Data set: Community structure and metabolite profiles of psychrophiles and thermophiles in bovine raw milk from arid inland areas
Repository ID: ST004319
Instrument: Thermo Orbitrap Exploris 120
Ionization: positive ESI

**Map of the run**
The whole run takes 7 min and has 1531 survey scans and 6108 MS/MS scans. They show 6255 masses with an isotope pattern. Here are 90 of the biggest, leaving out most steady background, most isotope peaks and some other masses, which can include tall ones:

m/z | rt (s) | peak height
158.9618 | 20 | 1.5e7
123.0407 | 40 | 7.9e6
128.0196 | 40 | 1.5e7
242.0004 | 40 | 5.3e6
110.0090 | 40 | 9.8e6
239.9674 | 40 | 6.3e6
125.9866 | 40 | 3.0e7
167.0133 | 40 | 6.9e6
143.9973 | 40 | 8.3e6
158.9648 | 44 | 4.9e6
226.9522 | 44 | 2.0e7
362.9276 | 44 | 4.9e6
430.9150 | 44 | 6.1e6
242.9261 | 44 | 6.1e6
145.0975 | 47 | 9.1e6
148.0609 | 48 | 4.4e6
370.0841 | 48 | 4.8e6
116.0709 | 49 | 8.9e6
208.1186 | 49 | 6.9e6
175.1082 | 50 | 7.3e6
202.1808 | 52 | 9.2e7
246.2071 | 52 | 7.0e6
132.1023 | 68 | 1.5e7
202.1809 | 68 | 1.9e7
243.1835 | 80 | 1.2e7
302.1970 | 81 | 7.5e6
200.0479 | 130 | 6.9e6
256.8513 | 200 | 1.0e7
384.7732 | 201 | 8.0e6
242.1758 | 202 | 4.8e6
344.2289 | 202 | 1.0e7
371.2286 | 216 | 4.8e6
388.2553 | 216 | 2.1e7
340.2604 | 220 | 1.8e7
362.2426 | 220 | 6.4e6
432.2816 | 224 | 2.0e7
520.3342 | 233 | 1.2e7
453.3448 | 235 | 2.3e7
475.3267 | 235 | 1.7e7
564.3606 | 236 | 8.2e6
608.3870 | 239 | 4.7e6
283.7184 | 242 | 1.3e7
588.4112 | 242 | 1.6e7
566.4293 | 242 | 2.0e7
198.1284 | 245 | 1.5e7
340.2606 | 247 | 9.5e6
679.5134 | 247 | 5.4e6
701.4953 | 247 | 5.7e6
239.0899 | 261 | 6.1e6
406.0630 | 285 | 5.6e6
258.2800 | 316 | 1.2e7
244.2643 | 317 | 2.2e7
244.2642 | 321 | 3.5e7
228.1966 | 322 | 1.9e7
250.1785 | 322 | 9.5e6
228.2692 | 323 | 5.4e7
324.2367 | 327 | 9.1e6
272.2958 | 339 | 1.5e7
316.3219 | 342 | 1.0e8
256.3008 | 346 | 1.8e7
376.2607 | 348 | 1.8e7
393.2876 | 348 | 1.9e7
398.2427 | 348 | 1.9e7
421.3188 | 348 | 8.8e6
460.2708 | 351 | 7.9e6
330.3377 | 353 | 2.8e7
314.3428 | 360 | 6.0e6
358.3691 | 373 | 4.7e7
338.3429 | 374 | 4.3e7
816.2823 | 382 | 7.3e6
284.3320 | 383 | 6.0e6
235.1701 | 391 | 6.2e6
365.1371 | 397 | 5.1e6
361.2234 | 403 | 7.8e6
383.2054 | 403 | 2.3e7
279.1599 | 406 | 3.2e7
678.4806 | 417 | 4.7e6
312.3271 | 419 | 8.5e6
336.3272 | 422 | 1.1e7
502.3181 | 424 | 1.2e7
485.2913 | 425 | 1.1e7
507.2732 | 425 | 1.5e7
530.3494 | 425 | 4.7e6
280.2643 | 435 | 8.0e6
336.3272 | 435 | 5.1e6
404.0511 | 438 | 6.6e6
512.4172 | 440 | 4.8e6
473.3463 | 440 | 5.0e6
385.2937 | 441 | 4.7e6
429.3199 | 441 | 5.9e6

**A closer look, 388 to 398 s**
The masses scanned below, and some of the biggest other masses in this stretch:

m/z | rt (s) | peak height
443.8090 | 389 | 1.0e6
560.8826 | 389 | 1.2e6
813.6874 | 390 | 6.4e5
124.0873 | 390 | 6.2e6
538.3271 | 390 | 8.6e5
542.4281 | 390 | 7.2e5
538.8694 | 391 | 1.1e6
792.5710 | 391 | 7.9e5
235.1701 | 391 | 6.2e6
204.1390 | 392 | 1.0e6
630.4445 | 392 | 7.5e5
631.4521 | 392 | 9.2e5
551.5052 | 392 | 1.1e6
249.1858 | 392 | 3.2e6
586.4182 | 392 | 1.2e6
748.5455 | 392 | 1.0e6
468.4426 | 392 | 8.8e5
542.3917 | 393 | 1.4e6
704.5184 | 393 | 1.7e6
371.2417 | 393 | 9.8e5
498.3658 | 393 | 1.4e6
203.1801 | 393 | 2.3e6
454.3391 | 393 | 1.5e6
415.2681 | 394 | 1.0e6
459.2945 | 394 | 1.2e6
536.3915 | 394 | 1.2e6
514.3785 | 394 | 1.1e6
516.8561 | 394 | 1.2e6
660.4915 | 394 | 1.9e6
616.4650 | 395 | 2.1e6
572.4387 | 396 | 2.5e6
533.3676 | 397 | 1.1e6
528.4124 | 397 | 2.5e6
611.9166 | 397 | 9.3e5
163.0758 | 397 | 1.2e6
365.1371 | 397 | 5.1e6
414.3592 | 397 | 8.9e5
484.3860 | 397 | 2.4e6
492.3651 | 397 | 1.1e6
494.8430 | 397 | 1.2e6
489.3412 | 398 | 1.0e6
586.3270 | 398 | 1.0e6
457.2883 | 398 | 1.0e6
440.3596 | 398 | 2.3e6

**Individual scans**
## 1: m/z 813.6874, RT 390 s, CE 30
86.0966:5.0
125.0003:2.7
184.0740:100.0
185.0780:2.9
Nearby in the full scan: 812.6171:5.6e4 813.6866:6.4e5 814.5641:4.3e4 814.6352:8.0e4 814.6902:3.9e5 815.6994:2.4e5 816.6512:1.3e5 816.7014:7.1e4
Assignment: [M+H]+ of SM 42:2;O2, C47H93N2O6P. Confidence 0.98.
Annotated peaks: m/z 86.0966 C5H12N+; m/z 184.0740 C5H15NO4P+

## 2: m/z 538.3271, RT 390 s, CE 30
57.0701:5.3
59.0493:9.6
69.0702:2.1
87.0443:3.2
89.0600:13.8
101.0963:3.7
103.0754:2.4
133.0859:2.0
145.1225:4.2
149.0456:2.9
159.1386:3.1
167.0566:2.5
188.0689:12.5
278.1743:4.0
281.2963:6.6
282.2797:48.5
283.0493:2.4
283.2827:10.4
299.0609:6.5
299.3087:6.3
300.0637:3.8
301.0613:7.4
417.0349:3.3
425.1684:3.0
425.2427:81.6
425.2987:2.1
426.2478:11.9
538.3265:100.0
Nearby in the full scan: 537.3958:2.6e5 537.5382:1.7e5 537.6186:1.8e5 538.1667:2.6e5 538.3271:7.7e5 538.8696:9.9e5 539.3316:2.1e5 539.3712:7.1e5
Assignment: Fragments with one fitting formula: 145.1225 C8H17O2+, 89.0600 C4H9O2+, 59.0493 C3H7O+, 57.0701 C4H9+. Possible markers: 89.0600 (polyethylene glycol unit). The spectrum may be mixed.

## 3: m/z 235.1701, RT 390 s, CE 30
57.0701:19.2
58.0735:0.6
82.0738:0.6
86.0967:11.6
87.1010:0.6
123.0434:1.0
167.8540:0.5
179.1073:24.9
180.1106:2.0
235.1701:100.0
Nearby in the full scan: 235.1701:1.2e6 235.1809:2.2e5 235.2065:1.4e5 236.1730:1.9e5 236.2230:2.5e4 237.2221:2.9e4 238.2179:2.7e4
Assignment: Losses from the precursor: C4H8 to 179.1073. Fragments with one fitting formula: 86.0967 C5H12N+, 57.0701 C4H9+. Possible markers: 86.0967 (leucine or isoleucine immonium).

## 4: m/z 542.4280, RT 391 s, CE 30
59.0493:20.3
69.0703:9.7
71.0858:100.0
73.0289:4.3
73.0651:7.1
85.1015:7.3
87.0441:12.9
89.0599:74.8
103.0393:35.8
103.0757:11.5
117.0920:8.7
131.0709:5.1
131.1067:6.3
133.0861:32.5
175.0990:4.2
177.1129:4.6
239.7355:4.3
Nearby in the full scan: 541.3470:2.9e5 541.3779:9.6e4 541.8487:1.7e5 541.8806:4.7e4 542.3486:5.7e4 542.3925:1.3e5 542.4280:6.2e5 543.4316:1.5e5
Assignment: [M+NH4]+ of C27H56O9; a weak lead is CCCCCCCCCCOCC(C)OCCOCCOCCOCCOCCOCCOCCO or something close to it. Confidence 0.51. Class: Organooxygen compounds.
Annotated peaks: m/z 59.0493 C3H7O+; m/z 69.0703 C5H9+; m/z 71.0858 C5H11+; m/z 73.0289 C3H5O2+; m/z 73.0651 C4H9O+; m/z 85.1015 C6H13+; m/z 87.0441 C4H7O2+; m/z 89.0599 C4H9O2+; m/z 103.0393 C4H7O3+; m/z 103.0757 C5H11O2+; m/z 117.0920 C6H13O2+; m/z 131.0709 C6H11O3+; m/z 131.1067 C7H15O2+; m/z 133.0861 C6H13O3+; m/z 177.1129 C8H17O4+
Possible structures for C27H56O9 [M+NH4]+ (probability): CCCCCCCCCCOCC(C)OCCOCCOCCOCCOCCOCCOCCO 0.39; CCCCCCCCCCOCCCOCCOCCOCCOCCOCCOCCOCCO (in silico) 0.04; CCCCCCCCCCCOCCOCCOCCOCCOCCOCCOCCOCCO 0.03; other 0.54

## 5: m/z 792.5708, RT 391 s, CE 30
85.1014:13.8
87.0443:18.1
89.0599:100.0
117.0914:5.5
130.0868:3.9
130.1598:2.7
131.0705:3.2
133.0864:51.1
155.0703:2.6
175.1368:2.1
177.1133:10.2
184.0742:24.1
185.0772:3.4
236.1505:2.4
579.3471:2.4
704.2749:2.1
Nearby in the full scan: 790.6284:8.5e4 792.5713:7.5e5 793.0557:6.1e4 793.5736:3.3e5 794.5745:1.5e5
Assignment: Fragments with one fitting formula: 133.0864 C6H13O3+, 117.0914 C6H13O2+, 89.0599 C4H9O2+, 87.0443 C4H7O2+, 85.1014 C6H13+. Possible markers: 133.0864 (polyethylene glycol unit), 89.0599 (polyethylene glycol unit).

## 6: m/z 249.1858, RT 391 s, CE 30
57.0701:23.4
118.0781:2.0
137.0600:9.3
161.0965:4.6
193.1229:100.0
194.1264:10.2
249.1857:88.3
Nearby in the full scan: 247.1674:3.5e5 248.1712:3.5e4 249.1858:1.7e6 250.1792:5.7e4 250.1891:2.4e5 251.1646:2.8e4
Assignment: [M+H]+ of C16H24O2, probably 3',5'-Bis(tert-butyl)-4'-hydroxyacetophenone, CC(=O)c1cc(C(C)(C)C)c(O)c(C(C)(C)C)c1. Confidence 0.76.
Annotated peaks: m/z 57.0701 C4H9+ (*C(C)(C)C); m/z 137.0600 C8H9O2+ (loss of C8H16); m/z 161.0965 C11H13O+ (loss of C5H12O); m/z 193.1229 C12H17O2+ (*c1cc(C(C)=O)cc(C(C)(C)C)c1O); m/z 249.1857 C16H25O2+ precursor
Possible structures for C16H24O2 [M+H]+ (probability): 3',5'-Bis(tert-butyl)-4'-hydroxyacetophenone, CC(=O)c1cc(C(C)(C)C)c(O)c(C(C)(C)C)c1 0.76; 1-(3,5-ditert-butyl-2-hydroxyphenyl)ethanone, CC(=O)c1cc(C(C)(C)C)cc(C(C)(C)C)c1O 0.03; 7-tert-butyl-2,2,8-trimethyl-3,4-dihydrochromen-6-ol, Cc1c2c(cc(O)c1C(C)(C)C)CCC(C)(C)O2 0.03; other 0.18

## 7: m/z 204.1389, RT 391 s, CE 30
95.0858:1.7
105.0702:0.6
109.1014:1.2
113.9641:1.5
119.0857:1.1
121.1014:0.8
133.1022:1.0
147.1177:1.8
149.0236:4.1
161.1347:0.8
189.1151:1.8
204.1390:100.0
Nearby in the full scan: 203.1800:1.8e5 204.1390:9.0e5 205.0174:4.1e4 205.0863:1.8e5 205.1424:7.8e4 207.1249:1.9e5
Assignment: Best ion formula, uncertain: C13H18NO+. Confidence 0.61.
Annotated peaks: m/z 95.0858 C7H11+ (loss of C6H7NO); m/z 105.0702 C8H9+ (loss of C5H9NO); m/z 109.1014 C8H13+ (loss of C5H5NO); m/z 119.0857 C9H11+ (loss of C4H7NO); m/z 121.1014 C9H13+ (loss of C4H5NO); m/z 133.1022 C10H13+ (loss of C3H5NO); m/z 147.1177 C11H15+ (loss of C2H3NO); m/z 189.1151 C12H15NO+•; m/z 204.1390 C13H18NO+ precursor

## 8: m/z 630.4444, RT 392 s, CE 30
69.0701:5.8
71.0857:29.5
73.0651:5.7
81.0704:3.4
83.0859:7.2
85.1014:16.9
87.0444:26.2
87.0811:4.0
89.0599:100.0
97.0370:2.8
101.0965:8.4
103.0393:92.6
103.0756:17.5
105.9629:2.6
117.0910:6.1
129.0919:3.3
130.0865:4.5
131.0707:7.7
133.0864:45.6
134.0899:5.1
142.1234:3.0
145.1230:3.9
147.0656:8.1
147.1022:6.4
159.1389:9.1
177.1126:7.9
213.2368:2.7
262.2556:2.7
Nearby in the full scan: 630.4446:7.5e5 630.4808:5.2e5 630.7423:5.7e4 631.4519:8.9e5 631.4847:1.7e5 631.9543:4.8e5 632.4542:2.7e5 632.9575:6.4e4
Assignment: Fragments with one fitting formula: 159.1389 C9H19O2+, 147.1022 C7H15O3+, 147.0656 C6H11O4+, 133.0864 C6H13O3+, 131.0707 C6H11O3+, 117.0910 C6H13O2+, 103.0756 C5H11O2+, 103.0393 C4H7O3+, 101.0965 C6H13O+, 89.0599 C4H9O2+, 87.0444 C4H7O2+, 85.1014 C6H13+, 83.0859 C6H11+, 73.0651 C4H9O+, 71.0857 C5H11+, 69.0701 C5H9+. Possible markers: 133.0864 (polyethylene glycol unit), 89.0599 (polyethylene glycol unit).

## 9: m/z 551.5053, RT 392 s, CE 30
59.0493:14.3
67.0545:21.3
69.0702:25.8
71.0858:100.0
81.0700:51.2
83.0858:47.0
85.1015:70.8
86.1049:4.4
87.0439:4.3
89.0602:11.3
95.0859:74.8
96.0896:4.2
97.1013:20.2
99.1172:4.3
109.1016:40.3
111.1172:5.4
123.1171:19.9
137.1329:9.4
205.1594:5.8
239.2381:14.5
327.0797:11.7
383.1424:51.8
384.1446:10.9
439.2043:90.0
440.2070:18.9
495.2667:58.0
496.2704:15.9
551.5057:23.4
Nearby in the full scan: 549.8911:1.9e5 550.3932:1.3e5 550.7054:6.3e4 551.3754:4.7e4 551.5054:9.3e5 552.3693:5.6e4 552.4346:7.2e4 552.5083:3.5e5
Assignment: The ion is C35H67O4+. Confidence 0.98. Class: Glycerolipids.
Annotated peaks: m/z 59.0493 C3H7O+; m/z 67.0545 C5H7+; m/z 69.0702 C5H9+; m/z 71.0858 C5H11+; m/z 81.0700 C6H9+; m/z 83.0858 C6H11+; m/z 85.1015 C6H13+; m/z 87.0439 C4H7O2+; m/z 95.0859 C7H11+; m/z 97.1013 C7H13+; m/z 99.1172 C7H15+; m/z 109.1016 C8H13+; m/z 111.1172 C8H15+; m/z 123.1171 C9H15+; m/z 137.1329 C10H17+; m/z 205.1594 C14H21O+; m/z 239.2381 C16H31O+; m/z 551.5057 C35H67O4+ precursor

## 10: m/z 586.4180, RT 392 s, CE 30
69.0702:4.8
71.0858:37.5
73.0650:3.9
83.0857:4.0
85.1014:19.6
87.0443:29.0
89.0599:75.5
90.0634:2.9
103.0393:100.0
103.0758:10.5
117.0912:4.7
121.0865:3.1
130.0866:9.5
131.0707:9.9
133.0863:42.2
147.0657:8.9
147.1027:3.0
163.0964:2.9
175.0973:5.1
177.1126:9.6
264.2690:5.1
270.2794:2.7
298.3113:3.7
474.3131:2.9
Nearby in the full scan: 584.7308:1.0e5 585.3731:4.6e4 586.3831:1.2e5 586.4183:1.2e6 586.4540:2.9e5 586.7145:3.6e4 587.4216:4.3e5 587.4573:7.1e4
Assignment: The ion is C28H60NO11+. Confidence 1.00. Class: Carboxylic acids and derivatives.
Annotated peaks: m/z 69.0702 C5H9+; m/z 71.0858 C5H11+; m/z 85.1014 C6H13+; m/z 87.0443 C4H7O2+; m/z 89.0599 C4H9O2+; m/z 103.0393 C4H7O3+; m/z 103.0758 C5H11O2+; m/z 117.0912 C6H13O2+; m/z 131.0707 C6H11O3+; m/z 133.0863 C6H13O3+; m/z 147.0657 C6H11O4+; m/z 175.0973 C8H15O4+; m/z 177.1126 C8H17O4+; m/z 264.2690 C18H34N+

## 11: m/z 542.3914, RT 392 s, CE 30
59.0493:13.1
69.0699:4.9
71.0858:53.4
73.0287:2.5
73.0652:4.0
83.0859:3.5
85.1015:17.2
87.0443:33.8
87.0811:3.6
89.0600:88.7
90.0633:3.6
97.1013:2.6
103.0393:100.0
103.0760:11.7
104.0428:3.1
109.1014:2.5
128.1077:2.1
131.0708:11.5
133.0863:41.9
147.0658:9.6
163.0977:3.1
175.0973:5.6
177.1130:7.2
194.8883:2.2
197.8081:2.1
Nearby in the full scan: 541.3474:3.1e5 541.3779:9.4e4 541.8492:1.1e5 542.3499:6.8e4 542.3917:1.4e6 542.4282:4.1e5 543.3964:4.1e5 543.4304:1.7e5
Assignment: C26H56NO10+; most likely C26H52O10 as [M+NH4]+. No structure assigned. Confidence 0.94.
Annotated peaks: m/z 59.0493 C3H7O+; m/z 69.0699 C5H9+; m/z 71.0858 C5H11+; m/z 85.1015 C6H13+; m/z 87.0443 C4H7O2+; m/z 89.0600 C4H9O2+; m/z 103.0393 C4H7O3+; m/z 103.0760 C5H11O2+; m/z 131.0708 C6H11O3+; m/z 133.0863 C6H13O3+; m/z 147.0658 C6H11O4+; m/z 175.0973 C8H15O4+; m/z 177.1130 C8H17O4+

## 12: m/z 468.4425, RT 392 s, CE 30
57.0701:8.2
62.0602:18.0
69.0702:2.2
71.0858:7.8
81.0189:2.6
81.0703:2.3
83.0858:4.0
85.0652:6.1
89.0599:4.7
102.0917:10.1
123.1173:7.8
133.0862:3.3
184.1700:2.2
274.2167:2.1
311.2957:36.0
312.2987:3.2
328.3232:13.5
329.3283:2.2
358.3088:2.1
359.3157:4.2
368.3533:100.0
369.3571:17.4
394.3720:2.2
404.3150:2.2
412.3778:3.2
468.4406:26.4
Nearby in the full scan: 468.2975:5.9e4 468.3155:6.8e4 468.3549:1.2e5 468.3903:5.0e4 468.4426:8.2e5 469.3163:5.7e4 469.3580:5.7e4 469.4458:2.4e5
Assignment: [M+H]+ of C29H57NO3; a weak lead is CCCCCCCCCCCCCCCCCC(=O)OCCN1C(C)(C)CC(O)CC1(C)C or something close to it. Confidence 0.69. Class: Fatty Acyls.
Annotated peaks: m/z 57.0701 C4H9+; m/z 62.0602 C2H8NO+; m/z 71.0858 C5H11+; m/z 85.0652 C5H9O+; m/z 102.0917 C5H12NO+; m/z 123.1173 C9H15+; m/z 311.2957 C20H39O2+ (loss of C9H19NO); m/z 368.3533 C23H46NO2+ (loss of C6H12O); m/z 468.4406 C29H58NO3+ precursor

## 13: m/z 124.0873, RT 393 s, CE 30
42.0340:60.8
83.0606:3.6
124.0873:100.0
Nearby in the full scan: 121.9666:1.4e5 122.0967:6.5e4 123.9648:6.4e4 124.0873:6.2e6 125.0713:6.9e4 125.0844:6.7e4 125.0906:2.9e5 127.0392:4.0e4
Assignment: C6H10N3+; most likely C6H9N3 as [M+H]+. No structure assigned. Confidence 0.92.
Annotated peaks: m/z 42.0340 C2H4N+ (loss of C4H6N2); m/z 83.0606 C4H7N2+ (loss of C2H3N); m/z 124.0873 C6H10N3+ precursor
Possible structures for C6H9N3 [M+H]+ (probability): 2,4,6-trimethyl-1,3,5-triazine, Cc1nc(C)nc(C)n1 0.43; 3,3'-Iminobispropanenitrile, N#CCCNCCC#N 0.10; 2,5-dimethylpyrimidin-4-amine, Cc1ncc(C)c(N)n1 0.03; other 0.44

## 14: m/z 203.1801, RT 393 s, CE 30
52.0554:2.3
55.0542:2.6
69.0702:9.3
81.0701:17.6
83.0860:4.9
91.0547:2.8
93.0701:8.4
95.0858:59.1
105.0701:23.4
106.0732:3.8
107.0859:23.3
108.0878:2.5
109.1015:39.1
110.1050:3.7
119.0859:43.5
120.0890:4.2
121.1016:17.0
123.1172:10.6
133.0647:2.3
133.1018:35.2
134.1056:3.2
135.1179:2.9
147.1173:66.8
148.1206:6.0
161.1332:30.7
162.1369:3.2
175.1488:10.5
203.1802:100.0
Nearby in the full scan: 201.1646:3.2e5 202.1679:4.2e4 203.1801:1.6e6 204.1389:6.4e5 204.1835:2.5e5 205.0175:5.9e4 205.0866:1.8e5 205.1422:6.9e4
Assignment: The ion is C15H23+. Confidence 1.00.
Annotated peaks: m/z 69.0702 C5H9+ (loss of C10H14); m/z 81.0701 C6H9+ (loss of C9H14); m/z 83.0860 C6H11+ (loss of C9H12); m/z 91.0547 C7H7+ (loss of C8H16); m/z 93.0701 C7H9+ (loss of C8H14); m/z 95.0858 C7H11+ (loss of C8H12); m/z 105.0701 C8H9+ (loss of C7H14); m/z 107.0859 C8H11+ (loss of C7H12); m/z 109.1015 C8H13+ (loss of C7H10); m/z 119.0859 C9H11+ (loss of C6H12); m/z 121.1016 C9H13+ (loss of C6H10); m/z 123.1172 C9H15+ (loss of C6H8); m/z 133.1018 C10H13+ (loss of C5H10); m/z 135.1179 C10H15+ (loss of C5H8); m/z 147.1173 C11H15+ (loss of C4H8); m/z 161.1332 C12H17+ (loss of C3H6); m/z 175.1488 C13H19+ (loss of C2H4); m/z 203.1802 C15H23+ precursor

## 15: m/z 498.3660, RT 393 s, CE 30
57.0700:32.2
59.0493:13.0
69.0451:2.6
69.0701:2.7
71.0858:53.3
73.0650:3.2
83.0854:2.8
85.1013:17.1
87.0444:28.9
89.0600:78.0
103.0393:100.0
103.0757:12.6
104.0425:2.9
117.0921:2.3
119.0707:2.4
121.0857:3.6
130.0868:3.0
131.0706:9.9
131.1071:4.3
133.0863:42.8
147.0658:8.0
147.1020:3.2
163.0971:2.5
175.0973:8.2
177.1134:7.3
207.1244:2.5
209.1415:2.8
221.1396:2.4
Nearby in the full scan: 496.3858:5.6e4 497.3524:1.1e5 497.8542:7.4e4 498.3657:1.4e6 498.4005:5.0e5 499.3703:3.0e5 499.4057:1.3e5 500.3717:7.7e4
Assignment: [M+NH4]+ of C24H48O9; a weak lead is CCCCCCCCCCOCCOCCOCCOCCOCCOCCOCC(=O)O or something close to it. Confidence 0.59.
Annotated peaks: m/z 57.0700 C4H9+; m/z 59.0493 C3H7O+; m/z 71.0858 C5H11+; m/z 85.1013 C6H13+; m/z 87.0444 C4H7O2+; m/z 89.0600 C4H9O2+; m/z 103.0393 C4H7O3+; m/z 103.0757 C5H11O2+; m/z 131.0706 C6H11O3+; m/z 131.1071 C7H15O2+; m/z 133.0863 C6H13O3+; m/z 147.0658 C6H11O4+; m/z 175.0973 C8H15O4+; m/z 177.1134 C8H17O4+

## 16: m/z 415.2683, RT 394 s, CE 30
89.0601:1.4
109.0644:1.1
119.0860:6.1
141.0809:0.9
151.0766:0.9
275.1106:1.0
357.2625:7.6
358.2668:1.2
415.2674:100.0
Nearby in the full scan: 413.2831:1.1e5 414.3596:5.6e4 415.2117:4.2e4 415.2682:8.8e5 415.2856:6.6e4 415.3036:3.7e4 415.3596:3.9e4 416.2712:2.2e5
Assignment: Fragments with one fitting formula: 119.0860 C9H11+, 89.0601 C4H9O2+. Possible markers: 89.0601 (polyethylene glycol unit).

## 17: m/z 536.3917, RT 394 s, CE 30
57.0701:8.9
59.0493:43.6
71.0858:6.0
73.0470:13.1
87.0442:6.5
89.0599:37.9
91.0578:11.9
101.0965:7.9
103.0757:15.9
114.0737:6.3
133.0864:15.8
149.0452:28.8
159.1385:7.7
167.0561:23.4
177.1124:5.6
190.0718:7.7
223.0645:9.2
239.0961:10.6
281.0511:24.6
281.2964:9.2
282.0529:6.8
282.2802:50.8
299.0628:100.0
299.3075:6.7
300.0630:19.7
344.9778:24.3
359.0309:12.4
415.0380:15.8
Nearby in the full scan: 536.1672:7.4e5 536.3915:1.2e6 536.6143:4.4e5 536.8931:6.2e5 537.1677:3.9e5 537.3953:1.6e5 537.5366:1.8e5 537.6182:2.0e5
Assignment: Fragments with one fitting formula: 159.1385 C9H19O2+, 149.0452 C5H9O5+, 133.0864 C6H13O3+, 103.0757 C5H11O2+, 101.0965 C6H13O+, 89.0599 C4H9O2+, 87.0442 C4H7O2+, 71.0858 C5H11+, 59.0493 C3H7O+, 57.0701 C4H9+. Possible markers: 133.0864 (polyethylene glycol unit), 89.0599 (polyethylene glycol unit). The spectrum may be mixed.

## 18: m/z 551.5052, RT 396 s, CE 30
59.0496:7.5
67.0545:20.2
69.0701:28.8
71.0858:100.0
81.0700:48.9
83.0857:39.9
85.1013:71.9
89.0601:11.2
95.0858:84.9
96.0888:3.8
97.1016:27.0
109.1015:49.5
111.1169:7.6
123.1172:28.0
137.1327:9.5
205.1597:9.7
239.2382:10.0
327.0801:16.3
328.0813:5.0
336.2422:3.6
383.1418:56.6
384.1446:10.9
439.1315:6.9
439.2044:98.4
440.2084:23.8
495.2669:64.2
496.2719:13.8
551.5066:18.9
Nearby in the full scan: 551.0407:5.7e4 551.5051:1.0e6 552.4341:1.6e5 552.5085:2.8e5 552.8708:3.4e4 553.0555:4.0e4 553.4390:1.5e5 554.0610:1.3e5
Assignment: The ion is C35H67O4+. Confidence 0.98. Class: Glycerolipids.
Annotated peaks: m/z 59.0496 C3H7O+; m/z 67.0545 C5H7+; m/z 69.0701 C5H9+; m/z 71.0858 C5H11+; m/z 81.0700 C6H9+; m/z 83.0857 C6H11+; m/z 85.1013 C6H13+; m/z 95.0858 C7H11+; m/z 97.1016 C7H13+; m/z 109.1015 C8H13+; m/z 111.1169 C8H15+; m/z 123.1172 C9H15+; m/z 137.1327 C10H17+; m/z 205.1597 C14H21O+; m/z 239.2382 C16H31O+; m/z 551.5066 C35H67O4+ precursor

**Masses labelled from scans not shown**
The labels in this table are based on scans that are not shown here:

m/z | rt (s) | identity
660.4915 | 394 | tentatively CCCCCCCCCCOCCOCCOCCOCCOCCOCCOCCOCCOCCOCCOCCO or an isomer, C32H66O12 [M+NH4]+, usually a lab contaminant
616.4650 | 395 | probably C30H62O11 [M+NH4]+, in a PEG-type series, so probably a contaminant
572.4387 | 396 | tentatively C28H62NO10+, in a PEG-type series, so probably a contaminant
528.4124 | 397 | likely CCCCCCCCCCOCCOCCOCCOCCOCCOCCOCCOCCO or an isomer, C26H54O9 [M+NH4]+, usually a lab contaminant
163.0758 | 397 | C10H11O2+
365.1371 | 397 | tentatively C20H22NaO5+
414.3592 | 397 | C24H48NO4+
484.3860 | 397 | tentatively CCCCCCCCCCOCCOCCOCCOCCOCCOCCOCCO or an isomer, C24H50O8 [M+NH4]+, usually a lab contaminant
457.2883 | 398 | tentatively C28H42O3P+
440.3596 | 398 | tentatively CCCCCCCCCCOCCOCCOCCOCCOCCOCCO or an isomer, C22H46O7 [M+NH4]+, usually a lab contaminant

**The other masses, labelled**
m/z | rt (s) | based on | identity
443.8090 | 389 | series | probably an ethoxylated polymer, in a series 44.026 Da apart in neutral mass
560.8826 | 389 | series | probably an ethoxylated polymer, in a series 44.026 Da apart in neutral mass
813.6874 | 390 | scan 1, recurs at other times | SM 42:2;O2, C47H93N2O6P [M+H]+ (perhaps background, or a peak's tail)
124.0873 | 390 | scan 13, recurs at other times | probably C6H9N3 [M+H]+ (perhaps background, or a peak's tail)
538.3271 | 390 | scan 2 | unlabelled
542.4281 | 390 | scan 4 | tentatively CCCCCCCCCCOCC(C)OCCOCCOCCOCCOCCOCCOCCO or an isomer, C27H56O9 [M+NH4]+, usually a lab contaminant
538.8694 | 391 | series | probably an ethoxylated polymer, in a series 44.026 Da apart in neutral mass
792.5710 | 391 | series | probably an ethoxylated polymer, in a series 44.026 Da apart in neutral mass
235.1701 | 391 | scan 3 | unlabelled
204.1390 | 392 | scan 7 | tentatively C13H18NO+
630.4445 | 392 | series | probably an ethoxylated polymer, in a series 44.026 Da apart in neutral mass
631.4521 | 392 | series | probably an ethoxylated polymer, in a series 44.026 Da apart in neutral mass
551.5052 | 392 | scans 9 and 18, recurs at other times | C35H67O4+ (perhaps background, or a peak's tail)
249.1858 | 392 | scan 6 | likely 3',5'-Bis(tert-butyl)-4'-hydroxyacetophenone, C16H24O2 [M+H]+, usually a lab contaminant
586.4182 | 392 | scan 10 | C28H60NO11+, in a PEG-type series, so probably a contaminant
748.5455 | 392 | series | probably an ethoxylated polymer, in a series 44.026 Da apart in neutral mass
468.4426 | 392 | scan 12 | tentatively CCCCCCCCCCCCCCCCCC(=O)OCCN1C(C)(C)CC(O)CC1(C)C or an isomer, C29H57NO3 [M+H]+, usually a lab contaminant
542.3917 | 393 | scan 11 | probably C26H52O10 [M+NH4]+, in a PEG-type series, so probably a contaminant
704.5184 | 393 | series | probably an ethoxylated polymer, in a series 44.026 Da apart in neutral mass
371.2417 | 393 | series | probably an ethoxylated polymer, in a series 44.026 Da apart in neutral mass
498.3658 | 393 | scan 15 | tentatively CCCCCCCCCCOCCOCCOCCOCCOCCOCCOCC(=O)O or an isomer, C24H48O9 [M+NH4]+, usually a lab contaminant
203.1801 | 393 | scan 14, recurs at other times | C15H23+ (perhaps background, or a peak's tail)
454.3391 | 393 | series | probably an ethoxylated polymer, in a series 44.026 Da apart in neutral mass
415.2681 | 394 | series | probably an ethoxylated polymer, in a series 44.026 Da apart in neutral mass
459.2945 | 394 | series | probably an ethoxylated polymer, in a series 44.026 Da apart in neutral mass
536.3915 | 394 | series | probably an ethoxylated polymer, in a series 44.026 Da apart in neutral mass
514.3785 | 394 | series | probably an ethoxylated polymer, in a series 44.026 Da apart in neutral mass
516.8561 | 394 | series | probably an ethoxylated polymer, in a series 44.026 Da apart in neutral mass
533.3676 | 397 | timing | probably [M+Na]+ of the molecule that gives 528.4124 (likely CCCCCCCCCCOCCOCCOCCOCCOCCOCCOCCOCCO or an isomer), usually a lab contaminant
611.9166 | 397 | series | probably an ethoxylated polymer, in a series 44.026 Da apart in neutral mass
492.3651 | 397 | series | probably an ethoxylated polymer, in a series 44.026 Da apart in neutral mass
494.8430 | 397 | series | probably an ethoxylated polymer, in a series 44.026 Da apart in neutral mass
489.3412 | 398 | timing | probably [M+Na]+ of the molecule that gives 484.3860 (tentatively CCCCCCCCCCOCCOCCOCCOCCOCCOCCOCCO or an isomer), usually a lab contaminant
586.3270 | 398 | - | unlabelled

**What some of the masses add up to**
- At 397 s, 2 masses probably come from one molecule, likely CCCCCCCCCCOCCOCCOCCOCCOCCOCCOCCOCCO or an isomer (C26H54O9), usually a lab contaminant: 528.4124 [M+NH4]+ and 533.3676 [M+Na]+.
- At 397 s, 2 masses probably come from one molecule, tentatively CCCCCCCCCCOCCOCCOCCOCCOCCOCCOCCO or an isomer (C24H50O8), usually a lab contaminant: 484.3860 [M+NH4]+ and 489.3412 [M+Na]+.